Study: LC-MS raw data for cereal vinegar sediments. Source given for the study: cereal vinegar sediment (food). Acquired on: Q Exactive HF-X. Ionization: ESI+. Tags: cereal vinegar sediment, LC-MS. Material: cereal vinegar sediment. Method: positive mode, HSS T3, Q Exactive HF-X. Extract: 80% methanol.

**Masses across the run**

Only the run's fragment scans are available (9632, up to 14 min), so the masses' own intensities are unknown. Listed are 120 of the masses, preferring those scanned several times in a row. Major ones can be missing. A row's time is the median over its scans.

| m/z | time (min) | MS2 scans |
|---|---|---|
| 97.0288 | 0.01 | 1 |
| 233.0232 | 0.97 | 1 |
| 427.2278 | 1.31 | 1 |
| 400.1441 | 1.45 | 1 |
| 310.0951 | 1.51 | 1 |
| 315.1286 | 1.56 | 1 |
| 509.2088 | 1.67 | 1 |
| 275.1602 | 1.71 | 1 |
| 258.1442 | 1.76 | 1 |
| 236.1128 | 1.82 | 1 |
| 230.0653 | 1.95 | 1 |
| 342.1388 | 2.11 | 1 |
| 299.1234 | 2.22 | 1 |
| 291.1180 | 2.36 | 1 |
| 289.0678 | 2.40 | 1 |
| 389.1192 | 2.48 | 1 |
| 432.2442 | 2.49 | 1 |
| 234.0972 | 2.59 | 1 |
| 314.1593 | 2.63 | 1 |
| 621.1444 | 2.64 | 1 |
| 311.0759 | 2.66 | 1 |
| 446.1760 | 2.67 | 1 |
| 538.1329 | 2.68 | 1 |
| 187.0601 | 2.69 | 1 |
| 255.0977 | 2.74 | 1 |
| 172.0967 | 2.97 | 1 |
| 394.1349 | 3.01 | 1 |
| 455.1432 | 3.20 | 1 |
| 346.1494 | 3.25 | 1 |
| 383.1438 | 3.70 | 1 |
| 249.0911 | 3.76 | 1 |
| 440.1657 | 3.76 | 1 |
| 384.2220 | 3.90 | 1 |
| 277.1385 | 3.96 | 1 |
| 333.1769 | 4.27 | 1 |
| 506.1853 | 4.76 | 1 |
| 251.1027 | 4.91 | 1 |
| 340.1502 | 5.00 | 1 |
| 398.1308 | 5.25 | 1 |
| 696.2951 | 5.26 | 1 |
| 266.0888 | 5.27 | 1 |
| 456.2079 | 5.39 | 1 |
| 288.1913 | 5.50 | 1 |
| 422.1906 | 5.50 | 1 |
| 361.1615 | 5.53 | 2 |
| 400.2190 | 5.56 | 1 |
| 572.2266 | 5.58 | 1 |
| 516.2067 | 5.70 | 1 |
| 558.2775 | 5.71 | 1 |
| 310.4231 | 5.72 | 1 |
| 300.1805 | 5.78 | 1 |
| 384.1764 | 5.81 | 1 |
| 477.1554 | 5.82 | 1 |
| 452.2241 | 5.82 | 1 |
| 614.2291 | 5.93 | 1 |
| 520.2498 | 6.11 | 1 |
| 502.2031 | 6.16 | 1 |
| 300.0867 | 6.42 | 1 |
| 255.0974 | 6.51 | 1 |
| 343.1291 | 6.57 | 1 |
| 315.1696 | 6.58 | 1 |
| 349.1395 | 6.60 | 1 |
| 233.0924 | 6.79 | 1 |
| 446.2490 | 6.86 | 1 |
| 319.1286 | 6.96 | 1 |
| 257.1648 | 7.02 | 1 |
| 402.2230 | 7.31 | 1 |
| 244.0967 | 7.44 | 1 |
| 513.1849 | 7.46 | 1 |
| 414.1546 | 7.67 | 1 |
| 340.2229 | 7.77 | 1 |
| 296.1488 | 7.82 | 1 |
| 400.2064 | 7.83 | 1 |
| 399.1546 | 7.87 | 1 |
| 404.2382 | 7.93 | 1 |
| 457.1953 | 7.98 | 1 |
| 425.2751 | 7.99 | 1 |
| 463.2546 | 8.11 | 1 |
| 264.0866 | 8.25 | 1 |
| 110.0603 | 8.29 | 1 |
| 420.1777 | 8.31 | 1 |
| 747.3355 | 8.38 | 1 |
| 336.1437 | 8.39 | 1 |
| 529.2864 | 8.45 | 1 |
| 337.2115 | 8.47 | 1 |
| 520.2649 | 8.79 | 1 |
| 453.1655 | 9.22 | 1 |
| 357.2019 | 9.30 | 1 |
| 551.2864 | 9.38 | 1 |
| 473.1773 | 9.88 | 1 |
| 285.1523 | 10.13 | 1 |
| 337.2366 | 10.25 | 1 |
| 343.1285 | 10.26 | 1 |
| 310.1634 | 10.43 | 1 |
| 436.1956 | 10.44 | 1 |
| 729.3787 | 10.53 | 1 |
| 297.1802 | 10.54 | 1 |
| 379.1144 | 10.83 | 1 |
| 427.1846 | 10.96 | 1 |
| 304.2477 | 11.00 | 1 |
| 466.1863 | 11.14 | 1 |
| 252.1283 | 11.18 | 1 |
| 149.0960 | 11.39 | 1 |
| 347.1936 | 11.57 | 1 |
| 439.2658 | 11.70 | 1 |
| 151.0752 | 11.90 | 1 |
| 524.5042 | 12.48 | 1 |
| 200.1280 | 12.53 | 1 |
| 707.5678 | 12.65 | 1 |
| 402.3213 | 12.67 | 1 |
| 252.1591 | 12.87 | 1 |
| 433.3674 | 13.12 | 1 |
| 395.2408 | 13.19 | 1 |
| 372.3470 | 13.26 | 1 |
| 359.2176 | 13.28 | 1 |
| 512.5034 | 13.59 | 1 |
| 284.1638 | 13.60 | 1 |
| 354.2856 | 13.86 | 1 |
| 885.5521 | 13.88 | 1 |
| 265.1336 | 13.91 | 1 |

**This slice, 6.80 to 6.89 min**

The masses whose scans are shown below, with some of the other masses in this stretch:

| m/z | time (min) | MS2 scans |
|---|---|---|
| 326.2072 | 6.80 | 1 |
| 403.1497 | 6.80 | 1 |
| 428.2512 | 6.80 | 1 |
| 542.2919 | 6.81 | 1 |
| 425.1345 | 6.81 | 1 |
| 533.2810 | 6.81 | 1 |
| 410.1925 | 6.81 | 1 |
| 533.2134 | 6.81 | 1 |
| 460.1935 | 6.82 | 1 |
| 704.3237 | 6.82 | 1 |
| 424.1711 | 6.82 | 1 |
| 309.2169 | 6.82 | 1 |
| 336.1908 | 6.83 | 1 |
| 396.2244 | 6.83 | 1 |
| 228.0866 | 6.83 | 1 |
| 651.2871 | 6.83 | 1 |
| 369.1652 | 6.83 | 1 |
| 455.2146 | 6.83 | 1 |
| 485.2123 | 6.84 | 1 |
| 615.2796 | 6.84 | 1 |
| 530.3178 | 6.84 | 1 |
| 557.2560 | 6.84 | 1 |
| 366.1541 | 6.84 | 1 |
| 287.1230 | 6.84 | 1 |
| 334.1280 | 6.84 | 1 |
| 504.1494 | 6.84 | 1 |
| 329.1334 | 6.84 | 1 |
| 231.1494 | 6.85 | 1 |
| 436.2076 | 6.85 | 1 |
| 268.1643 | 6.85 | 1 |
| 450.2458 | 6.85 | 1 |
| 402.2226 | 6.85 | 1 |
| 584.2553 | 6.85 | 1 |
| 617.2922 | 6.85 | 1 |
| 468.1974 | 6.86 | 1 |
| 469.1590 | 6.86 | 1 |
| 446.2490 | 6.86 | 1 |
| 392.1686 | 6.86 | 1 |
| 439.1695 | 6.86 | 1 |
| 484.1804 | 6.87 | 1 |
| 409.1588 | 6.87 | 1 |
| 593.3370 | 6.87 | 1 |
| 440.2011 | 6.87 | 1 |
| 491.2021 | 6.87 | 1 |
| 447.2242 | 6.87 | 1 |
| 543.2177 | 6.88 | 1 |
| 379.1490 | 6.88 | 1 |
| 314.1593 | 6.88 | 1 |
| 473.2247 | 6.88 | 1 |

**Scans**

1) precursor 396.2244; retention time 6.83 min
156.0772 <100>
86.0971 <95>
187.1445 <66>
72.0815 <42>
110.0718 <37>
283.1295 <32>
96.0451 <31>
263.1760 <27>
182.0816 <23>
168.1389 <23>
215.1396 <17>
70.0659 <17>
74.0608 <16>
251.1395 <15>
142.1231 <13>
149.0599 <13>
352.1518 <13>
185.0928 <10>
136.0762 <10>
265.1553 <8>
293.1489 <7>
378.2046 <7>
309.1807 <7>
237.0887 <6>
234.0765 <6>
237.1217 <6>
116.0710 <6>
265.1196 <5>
Candidate ion formulas, none certain: C18H30N5O5+, score 0.09. Fragments with one fitting formula: 168.1389 C10H18NO+, 156.0772 C6H10N3O2+, 142.1231 C8H16NO+, 136.0762 C8H10NO+, 116.0710 C5H10NO2+, 110.0718 C5H8N3+, 96.0451 C5H6NO+, 86.0971 C5H12N+, 74.0608 C3H8NO+, 72.0815 C4H10N+, 70.0659 C4H8N+. Commonly read as 110.0718 (histidine immonium), 86.0971 (leucine or isoleucine immonium), 70.0659 (proline immonium), though other structures fit.

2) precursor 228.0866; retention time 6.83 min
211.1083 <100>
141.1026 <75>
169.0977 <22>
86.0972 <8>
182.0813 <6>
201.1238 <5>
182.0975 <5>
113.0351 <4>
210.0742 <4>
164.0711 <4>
Ion formula probably C10H14NO5+. This scan alone may not settle the call. Some main peaks are unassigned, so the spectrum may be mixed.

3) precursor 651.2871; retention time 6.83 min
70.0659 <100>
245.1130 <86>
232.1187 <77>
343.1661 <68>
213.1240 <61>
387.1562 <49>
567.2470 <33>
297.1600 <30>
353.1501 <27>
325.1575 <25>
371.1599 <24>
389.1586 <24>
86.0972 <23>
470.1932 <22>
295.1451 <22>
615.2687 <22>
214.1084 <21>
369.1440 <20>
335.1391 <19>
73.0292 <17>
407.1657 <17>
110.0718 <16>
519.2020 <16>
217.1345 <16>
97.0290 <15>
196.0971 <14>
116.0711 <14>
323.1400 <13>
Neutral losses: 2 H2O to 615.2687. Fragments with one fitting formula: 116.0711 C5H10NO2+, 110.0718 C5H8N3+, 97.0290 C5H5O2+, 86.0972 C5H12N+, 73.0292 C3H5O2+, 70.0659 C4H8N+. Commonly read as 110.0718 (histidine immonium), 86.0972 (leucine or isoleucine immonium), 70.0659 (proline immonium), though other structures fit.

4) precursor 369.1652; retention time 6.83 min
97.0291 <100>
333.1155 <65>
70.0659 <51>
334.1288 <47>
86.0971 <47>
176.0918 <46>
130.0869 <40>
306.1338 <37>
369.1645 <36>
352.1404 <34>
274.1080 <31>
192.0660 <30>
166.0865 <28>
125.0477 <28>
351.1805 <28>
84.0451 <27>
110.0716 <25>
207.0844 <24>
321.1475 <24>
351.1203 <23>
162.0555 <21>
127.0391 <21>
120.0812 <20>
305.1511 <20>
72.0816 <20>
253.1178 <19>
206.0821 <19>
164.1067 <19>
C17H25N2O7+; most likely C17H24N2O7 as [M+H]+. No structure assigned.
Assigned peaks: 369.1645: precursor; 352.1404: C17H22NO7+ (loss of NH3); 305.1511: C16H21N2O4+ (loss of CH2O2 + H2O); 274.1080: C15H16NO4+; 206.0821: C11H12NO3+; 192.0660: C10H10NO3+; 176.0918: C7H14NO4+; 166.0865: C9H12NO2+; 162.0555: C9H8NO2+; 130.0869: C6H12NO2+; 127.0391: C6H7O3+; 125.0477: C6H7NO2+•; 120.0812: C8H10N+; 97.0291: C5H5O2+; 86.0971: C5H12N+; 84.0451: C4H6NO+; 72.0816: C4H10N+; 70.0659: C4H8N+

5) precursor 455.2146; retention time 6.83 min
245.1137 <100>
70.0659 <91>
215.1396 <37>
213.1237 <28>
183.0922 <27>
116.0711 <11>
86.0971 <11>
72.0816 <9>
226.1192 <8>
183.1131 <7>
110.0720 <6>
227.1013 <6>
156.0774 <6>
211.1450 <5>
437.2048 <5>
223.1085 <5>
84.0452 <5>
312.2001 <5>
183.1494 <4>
Candidate ion formulas, none certain: C21H27N8O4+, score 0.10. Fragments with one fitting formula: 156.0774 C6H10N3O2+, 116.0711 C5H10NO2+, 110.0720 C5H8N3+, 86.0971 C5H12N+, 72.0816 C4H10N+, 70.0659 C4H8N+. Commonly read as 70.0659 (proline immonium), though other structures fit.

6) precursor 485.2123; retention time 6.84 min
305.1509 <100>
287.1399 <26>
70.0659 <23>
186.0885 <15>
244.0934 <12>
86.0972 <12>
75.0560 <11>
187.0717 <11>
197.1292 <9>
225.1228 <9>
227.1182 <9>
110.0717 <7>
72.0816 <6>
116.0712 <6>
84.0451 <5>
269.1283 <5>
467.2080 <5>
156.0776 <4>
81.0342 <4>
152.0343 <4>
C22H33N2O10+; most likely C22H32N2O10 as [M+H]+. No structure assigned.
Assigned peaks: 305.1509: C16H21N2O4+; 287.1399: C16H19N2O3+; 227.1182: C14H15N2O+; 197.1292: C10H17N2O2+; 187.0717: C7H11N2O4+; 152.0343: C7H6NO3+; 116.0712: C5H10NO2+; 86.0972: C5H12N+; 84.0451: C4H6NO+; 81.0342: C5H5O+; 75.0560: C2H7N2O+; 72.0816: C4H10N+; 70.0659: C4H8N+

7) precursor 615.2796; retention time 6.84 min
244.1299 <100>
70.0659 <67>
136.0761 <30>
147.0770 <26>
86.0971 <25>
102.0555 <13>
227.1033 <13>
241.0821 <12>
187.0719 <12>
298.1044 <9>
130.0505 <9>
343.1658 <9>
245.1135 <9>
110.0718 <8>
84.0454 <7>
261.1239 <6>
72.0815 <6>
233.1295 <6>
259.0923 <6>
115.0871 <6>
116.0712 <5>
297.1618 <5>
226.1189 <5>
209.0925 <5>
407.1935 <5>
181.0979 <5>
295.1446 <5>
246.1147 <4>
Fragments with one fitting formula: 147.0770 C5H11N2O3+, 136.0761 C8H10NO+, 130.0505 C5H8NO3+, 116.0712 C5H10NO2+, 115.0871 C5H11N2O+, 110.0718 C5H8N3+, 102.0555 C4H8NO2+, 86.0971 C5H12N+, 72.0815 C4H10N+, 70.0659 C4H8N+. Commonly read as 136.0761 (tyrosine immonium), 86.0971 (leucine or isoleucine immonium), 70.0659 (proline immonium), though other structures fit.

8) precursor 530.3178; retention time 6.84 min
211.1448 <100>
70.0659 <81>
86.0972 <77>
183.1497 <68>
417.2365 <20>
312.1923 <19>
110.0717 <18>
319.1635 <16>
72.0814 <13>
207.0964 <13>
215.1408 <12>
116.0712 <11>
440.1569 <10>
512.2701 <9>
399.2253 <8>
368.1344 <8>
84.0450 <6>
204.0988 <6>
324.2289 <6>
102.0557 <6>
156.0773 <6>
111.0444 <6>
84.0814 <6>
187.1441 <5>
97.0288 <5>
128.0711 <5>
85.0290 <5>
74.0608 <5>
C24H44N5O8+; most likely C24H43N5O8 as [M+H]+. No structure assigned.
Assigned peaks: 417.2365: C18H33N4O7+; 399.2253: C18H31N4O6+; 324.2289: C17H30N3O3+; 319.1635: C12H23N4O6+; 312.1923: C15H26N3O4+; 215.1408: C10H19N2O3+; 211.1448: C11H19N2O2+; 204.0988: C7H14N3O4+; 187.1441: C9H19N2O2+; 183.1497: C10H19N2O+; 156.0773: C6H10N3O2+; 128.0711: C6H10NO2+; 116.0712: C5H10NO2+; 111.0444: C6H7O2+; 110.0717: C5H8N3+; 102.0557: C4H8NO2+; 97.0288: C5H5O2+; 86.0972: C5H12N+; 85.0290: C4H5O2+; 84.0814: C5H10N+; 84.0450: C4H6NO+; 74.0608: C3H8NO+; 72.0814: C4H10N+; 70.0659: C4H8N+

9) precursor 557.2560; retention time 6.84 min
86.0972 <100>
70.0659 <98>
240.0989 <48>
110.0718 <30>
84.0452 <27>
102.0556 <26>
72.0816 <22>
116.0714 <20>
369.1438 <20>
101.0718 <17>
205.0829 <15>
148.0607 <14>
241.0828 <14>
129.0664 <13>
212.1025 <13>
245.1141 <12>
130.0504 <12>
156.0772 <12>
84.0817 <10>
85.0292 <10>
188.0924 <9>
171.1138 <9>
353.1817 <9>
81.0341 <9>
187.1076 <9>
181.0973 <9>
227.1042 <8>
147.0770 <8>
Candidate ion formulas, none certain: C23H37N6O10+, score 0.13. Fragments with one fitting formula: 171.1138 C8H15N2O2+, 156.0772 C6H10N3O2+, 147.0770 C5H11N2O3+, 130.0504 C5H8NO3+, 129.0664 C5H9N2O2+, 116.0714 C5H10NO2+, 110.0718 C5H8N3+, 102.0556 C4H8NO2+, 101.0718 C4H9N2O+, 86.0972 C5H12N+, 85.0292 C4H5O2+, 84.0817 C5H10N+, 84.0452 C4H6NO+, 81.0341 C5H5O+, 72.0816 C4H10N+, 70.0659 C4H8N+. Commonly read as 110.0718 (histidine immonium), 86.0972 (leucine or isoleucine immonium), 84.0452 (glutamate or glutamine fragment), though other structures fit.

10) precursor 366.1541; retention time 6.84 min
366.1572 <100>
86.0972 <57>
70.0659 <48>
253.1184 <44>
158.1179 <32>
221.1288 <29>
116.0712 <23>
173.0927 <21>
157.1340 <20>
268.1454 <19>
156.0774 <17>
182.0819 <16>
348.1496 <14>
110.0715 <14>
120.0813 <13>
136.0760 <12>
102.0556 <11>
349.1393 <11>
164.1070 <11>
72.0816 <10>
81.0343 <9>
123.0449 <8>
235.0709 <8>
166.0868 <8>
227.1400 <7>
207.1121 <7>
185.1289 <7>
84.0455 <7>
Ion formula probably C18H24NO7+. This scan alone may not settle the call.
Assigned peaks: 366.1572: precursor; 182.0819: C9H12NO3+; 166.0868: C9H12NO2+; 164.1070: C10H14NO+; 158.1179: C8H16NO2+; 136.0760: C8H10NO+; 123.0449: C7H7O2+; 120.0813: C8H10N+; 116.0712: C5H10NO2+; 102.0556: C4H8NO2+; 86.0972: C5H12N+; 84.0455: C4H6NO+; 81.0343: C5H5O+; 72.0816: C4H10N+; 70.0659: C4H8N+

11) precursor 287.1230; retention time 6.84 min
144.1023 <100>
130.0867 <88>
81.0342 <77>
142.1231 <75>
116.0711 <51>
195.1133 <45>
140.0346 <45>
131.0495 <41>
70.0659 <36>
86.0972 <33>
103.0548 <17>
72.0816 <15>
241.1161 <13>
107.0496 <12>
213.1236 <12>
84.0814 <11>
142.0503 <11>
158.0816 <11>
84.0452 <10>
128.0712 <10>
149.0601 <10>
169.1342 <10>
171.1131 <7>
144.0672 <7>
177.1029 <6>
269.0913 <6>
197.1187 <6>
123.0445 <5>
Ion formula probably C12H19N2O6+. This scan alone may not settle the call.
Assigned peaks: 213.1236: C10H17N2O3+ (loss of C2H2O3); 195.1133: C10H15N2O2+ (loss of C2H4O4); 177.1029: C10H13N2O+; 171.1131: C8H15N2O2+; 169.1342: C9H17N2O+; 158.0816: C7H12NO3+; 149.0601: C9H9O2+; 144.1023: C7H14NO2+; 142.1231: C8H16NO+; 142.0503: C6H8NO3+; 140.0346: C6H6NO3+; 131.0495: C9H7O+; 130.0867: C6H12NO2+; 128.0712: C6H10NO2+; 123.0445: C7H7O2+; 116.0711: C5H10NO2+; 107.0496: C7H7O+; 103.0548: C8H7+; 86.0972: C5H12N+; 84.0814: C5H10N+; 84.0452: C4H6NO+; 81.0342: C5H5O+; 72.0816: C4H10N+; 70.0659: C4H8N+

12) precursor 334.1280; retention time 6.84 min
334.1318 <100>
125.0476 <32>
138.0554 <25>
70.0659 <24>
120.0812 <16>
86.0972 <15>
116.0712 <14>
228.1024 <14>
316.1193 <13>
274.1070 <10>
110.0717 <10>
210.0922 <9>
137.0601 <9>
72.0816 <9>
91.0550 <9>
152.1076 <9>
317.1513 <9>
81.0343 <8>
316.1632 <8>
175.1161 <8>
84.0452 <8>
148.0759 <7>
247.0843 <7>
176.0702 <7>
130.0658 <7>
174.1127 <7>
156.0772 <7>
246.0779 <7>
Composition C17H20NO6+; not identified further.
Assigned peaks: 334.1318: precursor; 316.1193: C17H18NO5+ (loss of H2O); 247.0843: C13H13NO4+•; 246.0779: C13H12NO4+ (loss of C4H8O2); 228.1024: C14H14NO2+; 210.0922: C14H12NO+; 152.1076: C9H14NO+; 148.0759: C9H10NO+; 138.0554: C7H8NO2+; 137.0601: C8H9O2+; 130.0658: C9H8N+; 125.0476: C6H7NO2+•; 120.0812: C8H10N+; 116.0712: C5H10NO2+; 91.0550: C7H7+; 86.0972: C5H12N+; 84.0452: C4H6NO+; 81.0343: C5H5O+; 72.0816: C4H10N+; 70.0659: C4H8N+

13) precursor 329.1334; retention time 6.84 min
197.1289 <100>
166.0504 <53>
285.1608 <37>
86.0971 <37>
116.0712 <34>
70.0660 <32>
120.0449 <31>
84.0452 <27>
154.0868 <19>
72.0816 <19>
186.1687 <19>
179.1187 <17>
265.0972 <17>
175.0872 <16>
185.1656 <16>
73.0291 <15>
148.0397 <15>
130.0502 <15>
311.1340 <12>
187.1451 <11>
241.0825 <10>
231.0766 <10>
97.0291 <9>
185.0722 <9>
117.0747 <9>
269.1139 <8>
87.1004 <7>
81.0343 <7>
Fragments with one fitting formula: 154.0868 C8H12NO2+, 130.0502 C5H8NO3+, 116.0712 C5H10NO2+, 97.0291 C5H5O2+, 86.0971 C5H12N+, 84.0452 C4H6NO+, 81.0343 C5H5O+, 73.0291 C3H5O2+, 72.0816 C4H10N+, 70.0660 C4H8N+. Commonly read as 86.0971 (leucine or isoleucine immonium), 84.0452 (glutamate or glutamine fragment), 70.0660 (proline immonium), though other structures fit.

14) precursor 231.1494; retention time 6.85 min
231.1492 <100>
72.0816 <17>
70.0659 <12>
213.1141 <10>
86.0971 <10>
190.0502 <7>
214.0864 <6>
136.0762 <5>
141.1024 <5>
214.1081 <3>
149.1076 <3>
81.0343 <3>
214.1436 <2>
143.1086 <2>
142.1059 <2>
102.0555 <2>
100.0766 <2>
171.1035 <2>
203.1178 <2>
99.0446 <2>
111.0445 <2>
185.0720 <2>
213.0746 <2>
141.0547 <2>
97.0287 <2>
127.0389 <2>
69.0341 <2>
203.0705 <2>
Fragments with one fitting formula: 149.1076 C9H13N2+, 136.0762 C8H10NO+, 100.0766 C5H10NO+, 86.0971 C5H12N+, 81.0343 C5H5O+, 72.0816 C4H10N+, 70.0659 C4H8N+, 69.0341 C4H5O+. Commonly read as 136.0762 (tyrosine immonium), 86.0971 (leucine or isoleucine immonium), 70.0659 (proline immonium), though other structures fit.

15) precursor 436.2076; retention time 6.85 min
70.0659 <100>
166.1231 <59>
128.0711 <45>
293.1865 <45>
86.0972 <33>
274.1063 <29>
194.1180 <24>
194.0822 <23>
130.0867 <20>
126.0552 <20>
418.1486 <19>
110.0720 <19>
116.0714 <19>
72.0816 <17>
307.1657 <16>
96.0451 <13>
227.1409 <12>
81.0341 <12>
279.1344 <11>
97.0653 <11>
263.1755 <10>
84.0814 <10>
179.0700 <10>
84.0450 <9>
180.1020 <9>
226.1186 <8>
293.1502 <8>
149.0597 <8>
C21H30N3O7+; most likely C21H29N3O7 as [M+H]+. No structure assigned.
Assigned peaks: 307.1657: C16H23N2O4+; 293.1865: C16H25N2O3+; 293.1502: C15H21N2O4+; 279.1344: C14H19N2O4+; 274.1063: C12H18O7+•; 227.1409: C11H19N2O3+; 194.1180: C11H16NO2+; 194.0822: C10H12NO3+; 180.1020: C10H14NO2+; 166.1231: C10H16NO+; 149.0597: C9H9O2+; 130.0867: C6H12NO2+; 128.0711: C6H10NO2+; 126.0552: C6H8NO2+; 116.0714: C5H10NO2+; 110.0720: C5H8N3+; 97.0653: C6H9O+; 96.0451: C5H6NO+; 86.0972: C5H12N+; 84.0814: C5H10N+; 84.0450: C4H6NO+; 81.0341: C5H5O+; 72.0816: C4H10N+; 70.0659: C4H8N+

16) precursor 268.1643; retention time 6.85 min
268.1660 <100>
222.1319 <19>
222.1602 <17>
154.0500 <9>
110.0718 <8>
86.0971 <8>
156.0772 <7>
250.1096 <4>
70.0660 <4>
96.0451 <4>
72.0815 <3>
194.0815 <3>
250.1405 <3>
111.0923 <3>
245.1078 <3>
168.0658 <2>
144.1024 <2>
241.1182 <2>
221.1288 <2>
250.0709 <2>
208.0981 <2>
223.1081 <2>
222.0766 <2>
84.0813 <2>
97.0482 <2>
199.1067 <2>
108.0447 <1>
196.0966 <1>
Neutral losses: CH2O2 to 222.1602. Fragments with one fitting formula: 168.0658 C8H10NO3+, 156.0772 C6H10N3O2+, 144.1024 C7H14NO2+, 111.0923 C6H11N2+, 110.0718 C5H8N3+, 108.0447 C6H6NO+, 96.0451 C5H6NO+, 86.0971 C5H12N+, 84.0813 C5H10N+, 72.0815 C4H10N+, 70.0660 C4H8N+. Commonly read as 110.0718 (histidine immonium), 86.0971 (leucine or isoleucine immonium), 70.0660 (proline immonium), though other structures fit.

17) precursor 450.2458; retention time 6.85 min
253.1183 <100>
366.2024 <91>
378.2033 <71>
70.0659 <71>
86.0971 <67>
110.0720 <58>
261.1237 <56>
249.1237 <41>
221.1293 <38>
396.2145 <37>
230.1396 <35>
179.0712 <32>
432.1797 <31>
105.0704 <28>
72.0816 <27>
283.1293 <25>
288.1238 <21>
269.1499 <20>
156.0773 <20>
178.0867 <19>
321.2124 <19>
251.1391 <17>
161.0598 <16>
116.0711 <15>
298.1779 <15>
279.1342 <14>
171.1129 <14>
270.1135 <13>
Fragments with one fitting formula: 156.0773 C6H10N3O2+, 116.0711 C5H10NO2+, 110.0720 C5H8N3+, 105.0704 C8H9+, 86.0971 C5H12N+, 72.0816 C4H10N+, 70.0659 C4H8N+. Commonly read as 110.0720 (histidine immonium), 86.0971 (leucine or isoleucine immonium), 70.0659 (proline immonium), though other structures fit.

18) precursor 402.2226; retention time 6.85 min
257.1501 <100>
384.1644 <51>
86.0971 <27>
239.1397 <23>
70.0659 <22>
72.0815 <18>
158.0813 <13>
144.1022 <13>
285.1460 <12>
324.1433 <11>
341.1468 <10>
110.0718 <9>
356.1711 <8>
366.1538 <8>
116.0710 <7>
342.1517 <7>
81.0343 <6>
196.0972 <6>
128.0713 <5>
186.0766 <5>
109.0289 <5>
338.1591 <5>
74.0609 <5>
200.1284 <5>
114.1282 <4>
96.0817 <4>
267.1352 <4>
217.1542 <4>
Ion formula probably C18H32N3O7+. Another ion of the same compound would help confirm this.
Assigned peaks: 356.1711: C17H26NO7+ (loss of CH6N2); 285.1460: C13H21N2O5+; 267.1352: C13H19N2O4+; 257.1501: C12H21N2O4+; 239.1397: C12H19N2O3+; 200.1284: C10H18NO3+; 196.0972: C10H14NO3+; 186.0766: C8H12NO4+; 158.0813: C7H12NO3+; 144.1022: C7H14NO2+; 128.0713: C6H10NO2+; 116.0710: C5H10NO2+; 114.1282: C7H16N+; 110.0718: C5H8N3+; 109.0289: C6H5O2+; 96.0817: C6H10N+; 86.0971: C5H12N+; 81.0343: C5H5O+; 74.0609: C3H8NO+; 72.0815: C4H10N+; 70.0659: C4H8N+

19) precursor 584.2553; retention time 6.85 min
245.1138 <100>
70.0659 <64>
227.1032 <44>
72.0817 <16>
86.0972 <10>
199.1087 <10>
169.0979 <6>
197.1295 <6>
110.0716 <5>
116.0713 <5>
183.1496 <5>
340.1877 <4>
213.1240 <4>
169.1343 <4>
C25H38N5O11+; most likely C25H37N5O11 as [M+H]+. No structure assigned.
Assigned peaks: 340.1877: C16H26N3O5+; 245.1138: C10H17N2O5+; 227.1032: C10H15N2O4+; 213.1240: C10H17N2O3+; 199.1087: C9H15N2O3+; 197.1295: C10H17N2O2+; 183.1496: C10H19N2O+; 169.1343: C9H17N2O+; 169.0979: C8H13N2O2+; 116.0713: C5H10NO2+; 110.0716: C5H8N3+; 86.0972: C5H12N+; 72.0817: C4H10N+; 70.0659: C4H8N+

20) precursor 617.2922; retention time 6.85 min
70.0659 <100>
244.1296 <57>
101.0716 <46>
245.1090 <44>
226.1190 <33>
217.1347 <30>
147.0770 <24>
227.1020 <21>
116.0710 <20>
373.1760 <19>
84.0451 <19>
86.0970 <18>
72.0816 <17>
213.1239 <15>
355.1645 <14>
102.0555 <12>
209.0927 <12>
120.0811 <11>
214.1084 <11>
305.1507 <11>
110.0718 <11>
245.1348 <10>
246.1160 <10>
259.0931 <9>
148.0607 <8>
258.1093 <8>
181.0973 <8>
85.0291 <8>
C29H41N6O9+; most likely C29H40N6O9 as [M+H]+. No structure assigned.
Assigned peaks: 305.1507: C16H21N2O4+; 259.0931: C10H15N2O6+; 258.1093: C10H16N3O5+; 245.1090: C17H13N2+; 244.1296: C10H18N3O4+; 226.1190: C10H16N3O3+; 217.1347: C13H17N2O+; 214.1084: C10H16NO4+; 213.1239: C10H17N2O3+; 209.0927: C10H13N2O3+; 181.0973: C9H13N2O2+; 148.0607: C5H10NO4+; 147.0770: C5H11N2O3+; 120.0811: C8H10N+; 116.0710: C5H10NO2+; 110.0718: C5H8N3+; 102.0555: C4H8NO2+; 101.0716: C4H9N2O+; 86.0970: C5H12N+; 85.0291: C4H5O2+; 84.0451: C4H6NO+; 72.0816: C4H10N+; 70.0659: C4H8N+

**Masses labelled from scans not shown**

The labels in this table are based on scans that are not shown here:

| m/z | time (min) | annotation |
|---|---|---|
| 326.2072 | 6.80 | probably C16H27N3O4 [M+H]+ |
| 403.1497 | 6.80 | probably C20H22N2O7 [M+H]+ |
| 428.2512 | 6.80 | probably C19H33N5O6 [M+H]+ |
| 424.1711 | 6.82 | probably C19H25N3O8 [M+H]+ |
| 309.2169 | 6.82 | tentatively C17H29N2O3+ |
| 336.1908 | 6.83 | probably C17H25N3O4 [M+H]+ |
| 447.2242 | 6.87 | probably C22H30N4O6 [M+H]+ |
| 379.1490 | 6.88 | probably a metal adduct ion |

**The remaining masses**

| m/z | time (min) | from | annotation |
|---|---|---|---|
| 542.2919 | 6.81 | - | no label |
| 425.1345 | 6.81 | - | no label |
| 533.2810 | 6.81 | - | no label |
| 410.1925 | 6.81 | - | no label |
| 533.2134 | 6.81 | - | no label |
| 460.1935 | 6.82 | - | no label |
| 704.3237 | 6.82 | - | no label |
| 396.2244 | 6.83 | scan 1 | no label |
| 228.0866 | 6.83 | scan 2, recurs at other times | tentatively C10H14NO5+ (the spectrum may be mixed) (perhaps background, or a peak's tail) |
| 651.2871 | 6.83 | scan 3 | no label |
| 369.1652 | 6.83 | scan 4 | probably C17H24N2O7 [M+H]+ |
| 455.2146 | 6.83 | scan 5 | no label |
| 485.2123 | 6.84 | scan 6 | probably C22H32N2O10 [M+H]+ |
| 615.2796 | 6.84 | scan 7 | no label |
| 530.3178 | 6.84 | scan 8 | probably C24H43N5O8 [M+H]+ |
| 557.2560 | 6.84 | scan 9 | no label |
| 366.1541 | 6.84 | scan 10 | tentatively C18H24NO7+ |
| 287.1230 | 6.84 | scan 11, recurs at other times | tentatively C12H19N2O6+ (perhaps background, or a peak's tail) |
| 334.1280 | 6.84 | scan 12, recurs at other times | C17H20NO6+ (perhaps background, or a peak's tail) |
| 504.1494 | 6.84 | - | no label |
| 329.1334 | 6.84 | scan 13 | no label |
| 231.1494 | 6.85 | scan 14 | no label |
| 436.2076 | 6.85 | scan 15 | probably C21H29N3O7 [M+H]+ |
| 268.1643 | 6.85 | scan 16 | no label |
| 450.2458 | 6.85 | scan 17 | no label |
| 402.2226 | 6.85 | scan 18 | tentatively C18H32N3O7+ |
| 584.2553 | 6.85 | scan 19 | probably C25H37N5O11 [M+H]+ |
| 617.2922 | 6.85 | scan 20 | probably C29H40N6O9 [M+H]+ |
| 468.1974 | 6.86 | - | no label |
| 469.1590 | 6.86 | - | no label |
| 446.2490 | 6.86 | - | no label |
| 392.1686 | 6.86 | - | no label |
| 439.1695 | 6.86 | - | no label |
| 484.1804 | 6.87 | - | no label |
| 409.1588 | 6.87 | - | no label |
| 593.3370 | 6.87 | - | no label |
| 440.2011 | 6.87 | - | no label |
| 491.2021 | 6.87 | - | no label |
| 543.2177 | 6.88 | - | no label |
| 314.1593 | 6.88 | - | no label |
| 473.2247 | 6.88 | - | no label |